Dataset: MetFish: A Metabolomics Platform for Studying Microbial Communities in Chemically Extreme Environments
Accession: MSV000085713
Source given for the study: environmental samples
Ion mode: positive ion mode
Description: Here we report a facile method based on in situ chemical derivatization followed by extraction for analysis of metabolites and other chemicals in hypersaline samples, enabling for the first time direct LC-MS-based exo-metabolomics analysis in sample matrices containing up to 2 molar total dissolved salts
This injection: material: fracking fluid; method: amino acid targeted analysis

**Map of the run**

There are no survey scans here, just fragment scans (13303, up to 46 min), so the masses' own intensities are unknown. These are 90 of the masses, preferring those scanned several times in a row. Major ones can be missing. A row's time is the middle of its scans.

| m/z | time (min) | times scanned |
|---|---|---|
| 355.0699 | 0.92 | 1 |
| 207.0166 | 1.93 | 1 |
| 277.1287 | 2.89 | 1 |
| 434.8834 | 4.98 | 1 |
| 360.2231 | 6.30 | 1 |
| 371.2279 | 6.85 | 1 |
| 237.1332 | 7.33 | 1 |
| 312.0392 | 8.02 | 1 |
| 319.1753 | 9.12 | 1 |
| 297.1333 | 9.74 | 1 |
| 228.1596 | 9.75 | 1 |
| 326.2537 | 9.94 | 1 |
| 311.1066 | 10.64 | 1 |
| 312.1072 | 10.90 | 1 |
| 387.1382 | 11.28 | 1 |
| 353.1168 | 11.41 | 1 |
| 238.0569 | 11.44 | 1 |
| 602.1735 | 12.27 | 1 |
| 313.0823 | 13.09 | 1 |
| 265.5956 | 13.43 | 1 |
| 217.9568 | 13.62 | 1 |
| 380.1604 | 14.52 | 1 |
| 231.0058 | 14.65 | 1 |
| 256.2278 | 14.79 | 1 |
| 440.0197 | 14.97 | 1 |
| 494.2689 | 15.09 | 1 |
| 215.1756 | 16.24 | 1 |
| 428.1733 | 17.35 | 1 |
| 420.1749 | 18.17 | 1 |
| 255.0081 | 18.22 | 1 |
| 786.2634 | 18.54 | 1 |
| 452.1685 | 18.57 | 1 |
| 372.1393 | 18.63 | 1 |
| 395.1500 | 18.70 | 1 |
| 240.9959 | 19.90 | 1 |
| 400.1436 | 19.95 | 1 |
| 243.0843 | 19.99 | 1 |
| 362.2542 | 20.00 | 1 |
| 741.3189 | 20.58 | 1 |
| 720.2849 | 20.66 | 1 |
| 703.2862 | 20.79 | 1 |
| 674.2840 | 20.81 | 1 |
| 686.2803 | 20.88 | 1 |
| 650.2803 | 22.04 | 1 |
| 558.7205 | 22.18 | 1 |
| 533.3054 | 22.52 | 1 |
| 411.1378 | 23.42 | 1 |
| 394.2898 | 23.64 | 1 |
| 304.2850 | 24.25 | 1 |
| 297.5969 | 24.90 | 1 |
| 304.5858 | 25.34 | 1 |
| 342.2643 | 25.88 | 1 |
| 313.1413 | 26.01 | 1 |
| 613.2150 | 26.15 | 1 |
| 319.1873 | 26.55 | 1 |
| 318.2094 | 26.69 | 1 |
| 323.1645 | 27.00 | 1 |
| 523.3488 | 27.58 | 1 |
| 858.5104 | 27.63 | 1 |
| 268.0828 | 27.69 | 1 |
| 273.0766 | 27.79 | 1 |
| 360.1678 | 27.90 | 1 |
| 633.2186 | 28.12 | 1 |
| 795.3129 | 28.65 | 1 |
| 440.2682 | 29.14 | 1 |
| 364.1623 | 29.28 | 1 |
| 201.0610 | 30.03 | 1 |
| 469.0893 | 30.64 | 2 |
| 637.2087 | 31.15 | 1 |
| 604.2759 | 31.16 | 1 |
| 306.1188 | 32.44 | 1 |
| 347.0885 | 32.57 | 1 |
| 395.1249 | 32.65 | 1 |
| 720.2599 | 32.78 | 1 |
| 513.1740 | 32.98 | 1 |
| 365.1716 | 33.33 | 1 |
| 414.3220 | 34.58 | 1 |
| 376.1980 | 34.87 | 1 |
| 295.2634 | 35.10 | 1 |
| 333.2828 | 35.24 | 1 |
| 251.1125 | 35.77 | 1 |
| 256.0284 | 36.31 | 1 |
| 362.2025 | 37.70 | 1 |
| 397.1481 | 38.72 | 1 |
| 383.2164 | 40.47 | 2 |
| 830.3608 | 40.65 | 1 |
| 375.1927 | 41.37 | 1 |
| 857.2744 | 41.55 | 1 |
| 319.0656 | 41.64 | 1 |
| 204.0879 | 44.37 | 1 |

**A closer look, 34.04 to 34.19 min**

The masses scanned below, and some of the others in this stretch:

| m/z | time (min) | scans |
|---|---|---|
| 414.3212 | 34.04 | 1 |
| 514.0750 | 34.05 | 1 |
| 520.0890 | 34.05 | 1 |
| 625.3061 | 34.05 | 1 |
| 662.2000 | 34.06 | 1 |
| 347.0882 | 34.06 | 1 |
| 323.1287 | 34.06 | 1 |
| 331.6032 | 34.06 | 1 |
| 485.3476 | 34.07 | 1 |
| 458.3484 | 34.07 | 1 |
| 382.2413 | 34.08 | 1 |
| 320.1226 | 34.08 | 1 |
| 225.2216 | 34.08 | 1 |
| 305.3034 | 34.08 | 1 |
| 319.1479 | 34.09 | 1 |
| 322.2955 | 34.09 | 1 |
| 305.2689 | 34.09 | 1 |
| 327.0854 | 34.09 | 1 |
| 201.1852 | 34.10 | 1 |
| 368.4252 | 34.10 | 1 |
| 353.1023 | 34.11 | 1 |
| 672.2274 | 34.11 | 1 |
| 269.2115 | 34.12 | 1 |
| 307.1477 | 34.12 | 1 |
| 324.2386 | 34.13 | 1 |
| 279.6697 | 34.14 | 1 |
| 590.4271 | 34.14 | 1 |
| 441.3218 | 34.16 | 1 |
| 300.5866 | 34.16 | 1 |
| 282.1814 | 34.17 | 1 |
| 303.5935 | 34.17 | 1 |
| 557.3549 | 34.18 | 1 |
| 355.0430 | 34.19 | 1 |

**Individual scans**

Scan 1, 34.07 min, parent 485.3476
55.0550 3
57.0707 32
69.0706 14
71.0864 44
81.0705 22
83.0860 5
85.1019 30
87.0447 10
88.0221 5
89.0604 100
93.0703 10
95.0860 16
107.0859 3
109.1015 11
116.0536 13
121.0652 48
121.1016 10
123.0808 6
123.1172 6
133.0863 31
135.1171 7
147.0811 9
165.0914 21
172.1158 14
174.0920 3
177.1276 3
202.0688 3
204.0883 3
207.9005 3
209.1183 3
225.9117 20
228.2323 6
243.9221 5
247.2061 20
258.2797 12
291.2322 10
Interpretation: [M+H]+ of C27H48O7; a weak lead is CCCCCCCCCc1ccc(OCCOCCOCCOCCOCCOCCO)cc1 or something close to it.
Chance of each structure for C27H48O7 [M+H]+:
  0.37 CCCCCCCCCc1ccc(OCCOCCOCCOCCOCCOCCO)cc1
  0.05 CCCCCCCCCc1ccccc1OCCOCCOCCOCCOCCOCCO
  0.04 CCCCCCC(C)(C)c1ccc(OCCOCCOCCOCCOCCOCCO)cc1
  0.54 not listed
Fragment ions:
  57.0707 C4H9+
  69.0706 C5H9+
  71.0864 C5H11+
  81.0705 C6H9+
  83.0860 C6H11+
  85.1019 C6H13+
  87.0447 C4H7O2+
  93.0703 C7H9+
  95.0860 C7H11+
  109.1015 C8H13+
  121.0652 C8H9O+
  121.1016 C9H13+
  123.0808 C8H11O+
  123.1172 C9H15+
  135.1171 C10H15+
  147.0811 C10H11O+
  165.0914 C10H13O2+
  247.2061 C17H27O+
  291.2322 C19H31O2+

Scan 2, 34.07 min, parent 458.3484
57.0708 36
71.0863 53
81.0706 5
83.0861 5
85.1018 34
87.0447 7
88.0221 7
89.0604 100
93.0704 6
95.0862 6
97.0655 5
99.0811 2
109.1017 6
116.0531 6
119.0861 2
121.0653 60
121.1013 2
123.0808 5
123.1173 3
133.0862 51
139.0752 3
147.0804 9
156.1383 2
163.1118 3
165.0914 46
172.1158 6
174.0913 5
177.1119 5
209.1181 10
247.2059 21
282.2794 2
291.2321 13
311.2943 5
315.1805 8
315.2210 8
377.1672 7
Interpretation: C25H48NO6+; most likely C25H44O6 as [M+NH4]+. No structure assigned.
Chance of each structure for C25H44O6 [M+NH4]+:
  0.15 CCCCCCC(C)(C)c1ccc(OCCOCCOCCOCCOCCO)cc1
  0.12 CCCCCCCCCc1ccc(OCCOCCOCCOCCOCCO)cc1
  0.73 not listed
Fragment ions:
  57.0708 C4H9+
  71.0863 C5H11+
  81.0706 C6H9+
  83.0861 C6H11+
  85.1018 C6H13+
  87.0447 C4H7O2+
  93.0704 C7H9+
  95.0862 C7H11+
  97.0655 C6H9O+
  109.1017 C8H13+
  121.0653 C8H9O+
  123.0808 C8H11O+
  147.0804 C10H11O+
  165.0914 C10H13O2+
  209.1181 C12H17O3+
  247.2059 C17H27O+
  315.1805 C16H27O6+

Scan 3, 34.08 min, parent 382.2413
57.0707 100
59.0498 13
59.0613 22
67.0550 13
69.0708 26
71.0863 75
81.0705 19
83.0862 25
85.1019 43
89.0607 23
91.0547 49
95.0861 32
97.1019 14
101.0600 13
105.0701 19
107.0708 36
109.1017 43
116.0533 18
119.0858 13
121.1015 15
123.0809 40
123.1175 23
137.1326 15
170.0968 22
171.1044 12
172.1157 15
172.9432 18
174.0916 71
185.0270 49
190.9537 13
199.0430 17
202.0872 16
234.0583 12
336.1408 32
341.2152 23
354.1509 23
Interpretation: Ion formula probably C21H36NO3S+.
Fragment ions:
  57.0707 C4H9+
  59.0498 C3H7O+
  67.0550 C5H7+
  69.0708 C5H9+
  71.0863 C5H11+
  81.0705 C6H9+
  83.0862 C6H11+
  85.1019 C6H13+
  91.0547 C7H7+
  95.0861 C7H11+
  97.1019 C7H13+
  101.0600 C5H9O2+
  105.0701 C8H9+
  107.0708 C4H11O3+
  109.1017 C8H13+
  119.0858 C9H11+
  121.1015 C9H13+
  123.0809 C8H11O+
  123.1175 C9H15+
  137.1326 C10H17+
  172.1157 C9H18NS+
  199.0430 C9H11O3S+
  202.0872 C12H12NO2+
  341.2152 C19H33O3S+ (loss of C2H3N)

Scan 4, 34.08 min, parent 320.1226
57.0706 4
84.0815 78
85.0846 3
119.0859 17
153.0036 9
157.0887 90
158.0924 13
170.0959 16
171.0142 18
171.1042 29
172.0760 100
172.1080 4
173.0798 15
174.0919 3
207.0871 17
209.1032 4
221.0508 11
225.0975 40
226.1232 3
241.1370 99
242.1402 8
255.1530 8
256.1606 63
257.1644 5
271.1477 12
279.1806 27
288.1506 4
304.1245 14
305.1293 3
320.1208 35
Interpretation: By mass alone: 119.0859 C9H11+, 84.0815 C5H10N+. Commonly read as 84.0815 (lysine or pipecolate immonium), though other structures fit. No formula scored well. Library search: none.

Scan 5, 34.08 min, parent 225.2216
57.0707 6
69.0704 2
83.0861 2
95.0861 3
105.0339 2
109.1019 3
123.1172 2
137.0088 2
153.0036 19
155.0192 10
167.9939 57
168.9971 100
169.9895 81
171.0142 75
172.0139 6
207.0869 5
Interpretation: Composition C15H29O+; not identified further. Another ion of the same compound would help confirm this. Much of the strong signal is not assigned to this ion.

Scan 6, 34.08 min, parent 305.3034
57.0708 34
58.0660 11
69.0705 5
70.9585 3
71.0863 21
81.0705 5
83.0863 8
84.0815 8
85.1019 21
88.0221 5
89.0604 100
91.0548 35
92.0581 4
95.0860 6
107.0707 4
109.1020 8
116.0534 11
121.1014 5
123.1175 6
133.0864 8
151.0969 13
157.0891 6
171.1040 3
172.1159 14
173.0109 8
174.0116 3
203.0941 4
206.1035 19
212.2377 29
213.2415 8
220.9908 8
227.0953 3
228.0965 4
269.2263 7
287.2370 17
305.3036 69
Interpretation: Ion formula probably C21H38N+. What was isolated is the M+1 isotope of that ion.

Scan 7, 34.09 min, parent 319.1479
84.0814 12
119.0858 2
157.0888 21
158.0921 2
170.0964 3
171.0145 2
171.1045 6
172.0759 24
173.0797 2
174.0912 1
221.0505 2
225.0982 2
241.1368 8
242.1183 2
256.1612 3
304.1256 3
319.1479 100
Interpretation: [M+H]+ of C17H22N2O2S, probably N,N-dimethyl-5-piperidin-1-ylsulfonylnaphthalen-1-amine, CN(C)c1cccc2c(S(=O)(=O)N3CCCCC3)cccc12.
Chance of each structure for C17H22N2O2S [M+H]+:
  0.72 N,N-dimethyl-5-piperidin-1-ylsulfonylnaphthalen-1-amine, CN(C)c1cccc2c(S(=O)(=O)N3CCCCC3)cccc12
  0.28 not listed
Fragment ions:
  84.0814 C5H10N+ tetrahydropyridinium (piperidine type)
  119.0858 C9H11+
  157.0888 C11H11N+•
  172.0759 C11H10NO+
  242.1183 C15H16NO2+ (loss of C2H7NS)
  304.1256 C16H20N2O2S+•
  319.1479 C17H23N2O2S+ (precursor)

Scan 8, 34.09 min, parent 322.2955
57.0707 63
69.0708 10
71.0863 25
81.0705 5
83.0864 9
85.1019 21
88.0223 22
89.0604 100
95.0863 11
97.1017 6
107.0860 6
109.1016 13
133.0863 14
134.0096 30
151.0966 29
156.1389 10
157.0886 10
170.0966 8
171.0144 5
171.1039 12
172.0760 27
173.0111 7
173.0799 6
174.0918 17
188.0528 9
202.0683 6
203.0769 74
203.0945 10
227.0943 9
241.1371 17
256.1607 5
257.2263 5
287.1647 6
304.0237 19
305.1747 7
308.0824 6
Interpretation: Ion formula probably C17H40NO4+.
Chance of each structure for C17H36O4 [M+NH4]+:
  0.38 2-[2-(2-undecoxyethoxy)ethoxy]ethanol, CCCCCCCCCCCOCCOCCOCCO
  0.62 not listed
Fragment ions:
  57.0707 C4H9+
  69.0708 C5H9+
  71.0863 C5H11+
  81.0705 C6H9+
  83.0864 C6H11+
  85.1019 C6H13+
  95.0863 C7H11+
  97.1017 C7H13+
  107.0860 C8H11+
  109.1016 C8H13+
  151.0966 C6H15O4+
  156.1389 C9H18NO+

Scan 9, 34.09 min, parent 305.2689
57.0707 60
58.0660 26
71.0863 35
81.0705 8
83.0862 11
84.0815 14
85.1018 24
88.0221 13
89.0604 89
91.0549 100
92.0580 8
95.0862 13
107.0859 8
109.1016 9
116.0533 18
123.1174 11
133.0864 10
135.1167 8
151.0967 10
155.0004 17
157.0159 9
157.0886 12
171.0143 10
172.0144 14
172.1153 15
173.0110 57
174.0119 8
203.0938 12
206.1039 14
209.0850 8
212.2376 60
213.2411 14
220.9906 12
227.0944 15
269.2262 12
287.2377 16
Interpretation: By mass alone: 133.0864 C6H13O3+, 95.0862 C7H11+, 91.0549 C7H7+, 89.0604 C4H9O2+, 85.1018 C6H13+, 84.0815 C5H10N+, 83.0862 C6H11+, 81.0705 C6H9+, 71.0863 C5H11+, 58.0660 C3H8N+, 57.0707 C4H9+. Commonly read as 91.0549 (benzyl or tropylium), 89.0604 (polyethylene glycol unit), though other structures fit. No formula scored well. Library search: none.

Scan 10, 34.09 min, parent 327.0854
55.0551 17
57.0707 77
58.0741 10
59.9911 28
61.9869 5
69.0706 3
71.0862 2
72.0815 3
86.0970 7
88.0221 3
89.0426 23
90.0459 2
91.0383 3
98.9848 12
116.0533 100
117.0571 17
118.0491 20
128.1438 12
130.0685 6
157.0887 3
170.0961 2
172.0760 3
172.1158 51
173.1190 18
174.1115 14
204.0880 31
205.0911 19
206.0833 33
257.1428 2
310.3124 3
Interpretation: By mass alone: 86.0970 C5H12N+, 57.0707 C4H9+, 55.0551 C4H7+. Candidate ion formulas, none certain: C10H19N2O8S+ 0.11. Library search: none.

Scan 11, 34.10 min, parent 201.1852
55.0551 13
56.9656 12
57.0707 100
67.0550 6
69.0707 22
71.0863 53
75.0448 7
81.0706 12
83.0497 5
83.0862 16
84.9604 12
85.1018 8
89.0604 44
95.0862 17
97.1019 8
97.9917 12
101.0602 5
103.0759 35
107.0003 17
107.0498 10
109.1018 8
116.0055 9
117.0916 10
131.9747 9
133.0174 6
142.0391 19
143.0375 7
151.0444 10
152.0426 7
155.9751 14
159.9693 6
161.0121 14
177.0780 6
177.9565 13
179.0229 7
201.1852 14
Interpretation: [M+H]+ of C12H24O2; a weak lead is Dodecanoic acid, CCCCCCCCCCCC(=O)O or something close to it.
Chance of each structure for C12H24O2 [M+H]+:
  0.29 Dodecanoic acid, CCCCCCCCCCCC(=O)O
  0.71 not listed
Fragment ions:
  55.0551 C4H7+
  57.0707 C4H9+
  67.0550 C5H7+
  69.0707 C5H9+
  71.0863 C5H11+
  75.0448 C3H7O2+
  81.0706 C6H9+
  83.0497 C5H7O+
  83.0862 C6H11+
  85.1018 C6H13+
  95.0862 C7H11+
  97.1019 C7H13+
  101.0602 C5H9O2+
  103.0759 C5H11O2+ (loss of C7H14)
  109.1018 C8H13+
  117.0916 C6H13O2+ (loss of C6H12)
  201.1852 C12H25O2+ (precursor)

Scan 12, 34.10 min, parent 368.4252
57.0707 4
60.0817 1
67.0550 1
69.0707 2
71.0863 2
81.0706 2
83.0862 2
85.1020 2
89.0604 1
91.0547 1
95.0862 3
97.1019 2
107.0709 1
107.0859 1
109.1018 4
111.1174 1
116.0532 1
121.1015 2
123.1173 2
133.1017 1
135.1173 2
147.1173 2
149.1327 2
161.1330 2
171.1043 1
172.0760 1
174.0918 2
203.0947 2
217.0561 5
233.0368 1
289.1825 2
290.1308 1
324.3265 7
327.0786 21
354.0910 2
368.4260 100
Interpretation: By mass alone: 161.1330 C12H17+, 149.1327 C11H17+, 147.1173 C11H15+, 135.1173 C10H15+, 133.1017 C10H13+, 123.1173 C9H15+, 121.1015 C9H13+, 111.1174 C8H15+, 109.1018 C8H13+, 107.0709 C4H11O3+, 97.1019 C7H13+, 95.0862 C7H11+, 89.0604 C4H9O2+, 85.1020 C6H13+, 83.0862 C6H11+, 81.0706 C6H9+, 71.0863 C5H11+, 69.0707 C5H9+, 67.0550 C5H7+, 60.0817 C3H10N+, 57.0707 C4H9+. No formula scored well. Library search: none.

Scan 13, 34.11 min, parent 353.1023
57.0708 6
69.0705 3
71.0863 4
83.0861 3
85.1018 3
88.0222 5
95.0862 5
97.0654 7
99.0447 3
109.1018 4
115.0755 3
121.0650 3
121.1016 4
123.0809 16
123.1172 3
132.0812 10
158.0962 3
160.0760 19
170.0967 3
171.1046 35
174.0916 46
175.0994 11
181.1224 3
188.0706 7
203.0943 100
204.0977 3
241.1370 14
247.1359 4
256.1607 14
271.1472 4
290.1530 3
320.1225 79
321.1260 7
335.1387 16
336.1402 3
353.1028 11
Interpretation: By mass alone: 132.0812 C9H10N+, 123.0809 C8H11O+, 97.0654 C6H9O+, 57.0708 C4H9+. No formula scored well. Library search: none.

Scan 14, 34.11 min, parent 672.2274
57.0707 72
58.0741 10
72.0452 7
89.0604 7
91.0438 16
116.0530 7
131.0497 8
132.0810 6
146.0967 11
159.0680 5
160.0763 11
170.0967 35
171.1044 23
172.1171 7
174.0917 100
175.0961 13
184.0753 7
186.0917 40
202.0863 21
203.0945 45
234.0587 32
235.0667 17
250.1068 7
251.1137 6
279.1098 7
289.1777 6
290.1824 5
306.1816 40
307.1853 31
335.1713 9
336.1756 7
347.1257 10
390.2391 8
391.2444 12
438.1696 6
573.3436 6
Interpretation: By mass alone: 146.0967 C10H12N+, 132.0810 C9H10N+, 89.0604 C4H9O2+, 72.0452 C3H6NO+, 57.0707 C4H9+. No formula scored well. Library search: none.

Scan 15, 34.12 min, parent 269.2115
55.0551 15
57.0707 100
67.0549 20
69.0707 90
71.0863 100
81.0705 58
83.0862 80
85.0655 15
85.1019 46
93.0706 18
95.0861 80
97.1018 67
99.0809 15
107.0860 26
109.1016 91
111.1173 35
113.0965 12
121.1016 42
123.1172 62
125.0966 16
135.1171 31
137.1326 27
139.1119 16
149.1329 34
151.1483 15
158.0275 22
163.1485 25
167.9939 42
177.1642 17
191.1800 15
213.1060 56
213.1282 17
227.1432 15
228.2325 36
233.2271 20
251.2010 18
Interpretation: Composition C16H29O3+; not identified further.
Fragment ions:
  55.0551 C4H7+
  57.0707 C4H9+
  67.0549 C5H7+
  69.0707 C5H9+
  71.0863 C5H11+
  81.0705 C6H9+
  83.0862 C6H11+
  85.0655 C5H9O+
  85.1019 C6H13+
  93.0706 C7H9+
  95.0861 C7H11+
  97.1018 C7H13+
  99.0809 C6H11O+
  107.0860 C8H11+
  109.1016 C8H13+
  111.1173 C8H15+
  113.0965 C7H13O+
  121.1016 C9H13+
  123.1172 C9H15+
  125.0966 C8H13O+
  135.1171 C10H15+
  137.1326 C10H17+
  139.1119 C9H15O+
  149.1329 C11H17+
  151.1483 C11H19+
  163.1485 C12H19+
  177.1642 C13H21+ (loss of C3H8O3)
  191.1800 C14H23+ (loss of C2H6O3)
  251.2010 C16H27O2+ (loss of H2O)

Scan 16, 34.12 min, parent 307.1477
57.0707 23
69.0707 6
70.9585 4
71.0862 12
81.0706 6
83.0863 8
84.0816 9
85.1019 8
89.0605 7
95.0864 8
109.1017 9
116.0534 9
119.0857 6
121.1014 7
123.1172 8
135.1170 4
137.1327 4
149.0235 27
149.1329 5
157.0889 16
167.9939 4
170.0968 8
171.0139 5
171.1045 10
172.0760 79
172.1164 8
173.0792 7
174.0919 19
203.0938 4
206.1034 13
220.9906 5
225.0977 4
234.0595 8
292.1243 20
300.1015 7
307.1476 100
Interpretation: C16H23N2O2S+; most likely C16H22N2O2S as [M+H]+. No structure assigned. Class: Naphthalenes.
Fragment ions:
  57.0707 C4H9+
  69.0707 C5H9+
  71.0862 C5H11+
  81.0706 C6H9+
  83.0863 C6H11+
  84.0816 C5H10N+
  85.1019 C6H13+
  95.0864 C7H11+
  109.1017 C8H13+
  116.0534 C5H10NS+
  119.0857 C9H11+
  121.1014 C9H13+
  123.1172 C9H15+
  135.1170 C10H15+
  137.1327 C10H17+
  149.1329 C11H17+
  157.0889 C11H11N+•
  172.0760 C11H10NO+
  172.1164 C9H18NS+
  234.0595 C12H12NO2S+ (loss of C4H11N)
  292.1243 C15H20N2O2S+•
  307.1476 C16H23N2O2S+ (precursor)

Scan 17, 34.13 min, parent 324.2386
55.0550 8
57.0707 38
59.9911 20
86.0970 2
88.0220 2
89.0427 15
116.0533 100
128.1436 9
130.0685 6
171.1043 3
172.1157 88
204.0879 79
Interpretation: By mass alone: 128.1436 C8H18N+, 57.0707 C4H9+, 55.0550 C4H7+. No formula scored well. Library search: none.

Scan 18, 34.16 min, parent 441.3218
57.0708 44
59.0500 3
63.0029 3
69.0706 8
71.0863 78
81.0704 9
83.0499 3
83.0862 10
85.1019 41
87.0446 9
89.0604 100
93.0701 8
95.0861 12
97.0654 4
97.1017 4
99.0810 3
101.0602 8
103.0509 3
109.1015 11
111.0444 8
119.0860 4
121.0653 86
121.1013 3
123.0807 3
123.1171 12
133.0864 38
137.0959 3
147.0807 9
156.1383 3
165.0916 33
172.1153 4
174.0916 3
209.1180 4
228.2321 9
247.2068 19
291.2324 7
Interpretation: Comes out with scan 2, and the two masses fit one molecule, C25H44O6, as [M+NH4]+ there and [M+H]+ here. [M+H]+ of C25H44O6; a weak lead is CCCCCCCCCc1ccc(OCCOCCOCCOCCOCCO)cc1 or something close to it.
Chance of each structure for C25H44O6 [M+H]+:
  0.24 CCCCCCCCCc1ccc(OCCOCCOCCOCCOCCO)cc1
  0.76 not listed
Fragment ions:
  57.0708 C4H9+
  69.0706 C5H9+
  71.0863 C5H11+
  81.0704 C6H9+
  83.0862 C6H11+
  85.1019 C6H13+
  87.0446 C4H7O2+
  93.0701 C7H9+
  95.0861 C7H11+
  97.0654 C6H9O+
  101.0602 C5H9O2+
  109.1015 C8H13+
  111.0444 C6H7O2+
  119.0860 C9H11+
  121.0653 C8H9O+
  123.1171 C9H15+
  147.0807 C10H11O+
  165.0916 C10H13O2+
  209.1180 C12H17O3+
  247.2068 C17H27O+
  291.2324 C19H31O2+

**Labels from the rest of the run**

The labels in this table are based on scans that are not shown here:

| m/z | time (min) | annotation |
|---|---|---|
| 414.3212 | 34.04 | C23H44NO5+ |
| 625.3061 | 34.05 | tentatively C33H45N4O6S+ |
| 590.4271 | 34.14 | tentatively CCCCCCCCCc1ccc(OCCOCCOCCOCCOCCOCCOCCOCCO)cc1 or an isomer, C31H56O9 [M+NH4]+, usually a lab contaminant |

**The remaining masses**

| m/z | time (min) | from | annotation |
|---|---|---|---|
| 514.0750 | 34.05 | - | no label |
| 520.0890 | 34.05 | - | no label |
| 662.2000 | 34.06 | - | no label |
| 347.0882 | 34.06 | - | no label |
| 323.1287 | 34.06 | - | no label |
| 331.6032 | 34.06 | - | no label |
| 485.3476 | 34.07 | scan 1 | tentatively CCCCCCCCCc1ccc(OCCOCCOCCOCCOCCOCCO)cc1 or an isomer, C27H48O7 [M+H]+, usually a lab contaminant |
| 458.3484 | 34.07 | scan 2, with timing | probably [M+NH4]+ of the molecule that gives 441.3218 (tentatively CCCCCCCCCc1ccc(OCCOCCOCCOCCOCCO)cc1 or an isomer), usually a lab contaminant |
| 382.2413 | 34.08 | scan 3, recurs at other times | tentatively C21H36NO3S+ (perhaps background, or a peak's tail) |
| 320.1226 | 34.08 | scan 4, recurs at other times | no label (perhaps background, or a peak's tail) |
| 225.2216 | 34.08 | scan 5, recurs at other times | probably C15H29O+ (the spectrum may be mixed) (perhaps background, or a peak's tail) |
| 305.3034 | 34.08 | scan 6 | perhaps an isotope peak of C21H38N+ |
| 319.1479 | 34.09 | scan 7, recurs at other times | likely N,N-dimethyl-5-piperidin-1-ylsulfonylnaphthalen-1-amine, C17H22N2O2S [M+H]+ (perhaps background, or a peak's tail) |
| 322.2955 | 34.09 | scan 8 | tentatively C17H40NO4+ |
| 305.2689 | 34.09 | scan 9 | no label |
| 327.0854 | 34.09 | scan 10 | no label |
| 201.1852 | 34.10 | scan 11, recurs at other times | tentatively Dodecanoic acid or an isomer, C12H24O2 [M+H]+ (perhaps background, or a peak's tail) |
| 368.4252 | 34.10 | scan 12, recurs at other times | no label (perhaps background, or a peak's tail) |
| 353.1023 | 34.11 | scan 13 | no label |
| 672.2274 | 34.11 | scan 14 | no label |
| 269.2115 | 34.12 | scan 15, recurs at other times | C16H29O3+ (perhaps background, or a peak's tail) |
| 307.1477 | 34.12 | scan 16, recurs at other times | probably C16H22N2O2S [M+H]+ (perhaps background, or a peak's tail) |
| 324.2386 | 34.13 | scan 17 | no label |
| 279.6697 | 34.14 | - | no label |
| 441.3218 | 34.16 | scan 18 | tentatively CCCCCCCCCc1ccc(OCCOCCOCCOCCOCCO)cc1 or an isomer, C25H44O6 [M+H]+, usually a lab contaminant |
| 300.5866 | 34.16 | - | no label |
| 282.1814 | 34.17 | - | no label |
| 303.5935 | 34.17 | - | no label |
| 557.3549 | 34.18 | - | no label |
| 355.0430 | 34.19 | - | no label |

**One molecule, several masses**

- At 34.16 min, 2 masses probably come from one molecule, tentatively CCCCCCCCCc1ccc(OCCOCCOCCOCCOCCO)cc1 or an isomer (C25H44O6), usually a lab contaminant: 441.3218 [M+H]+ and 458.3484 [M+NH4]+.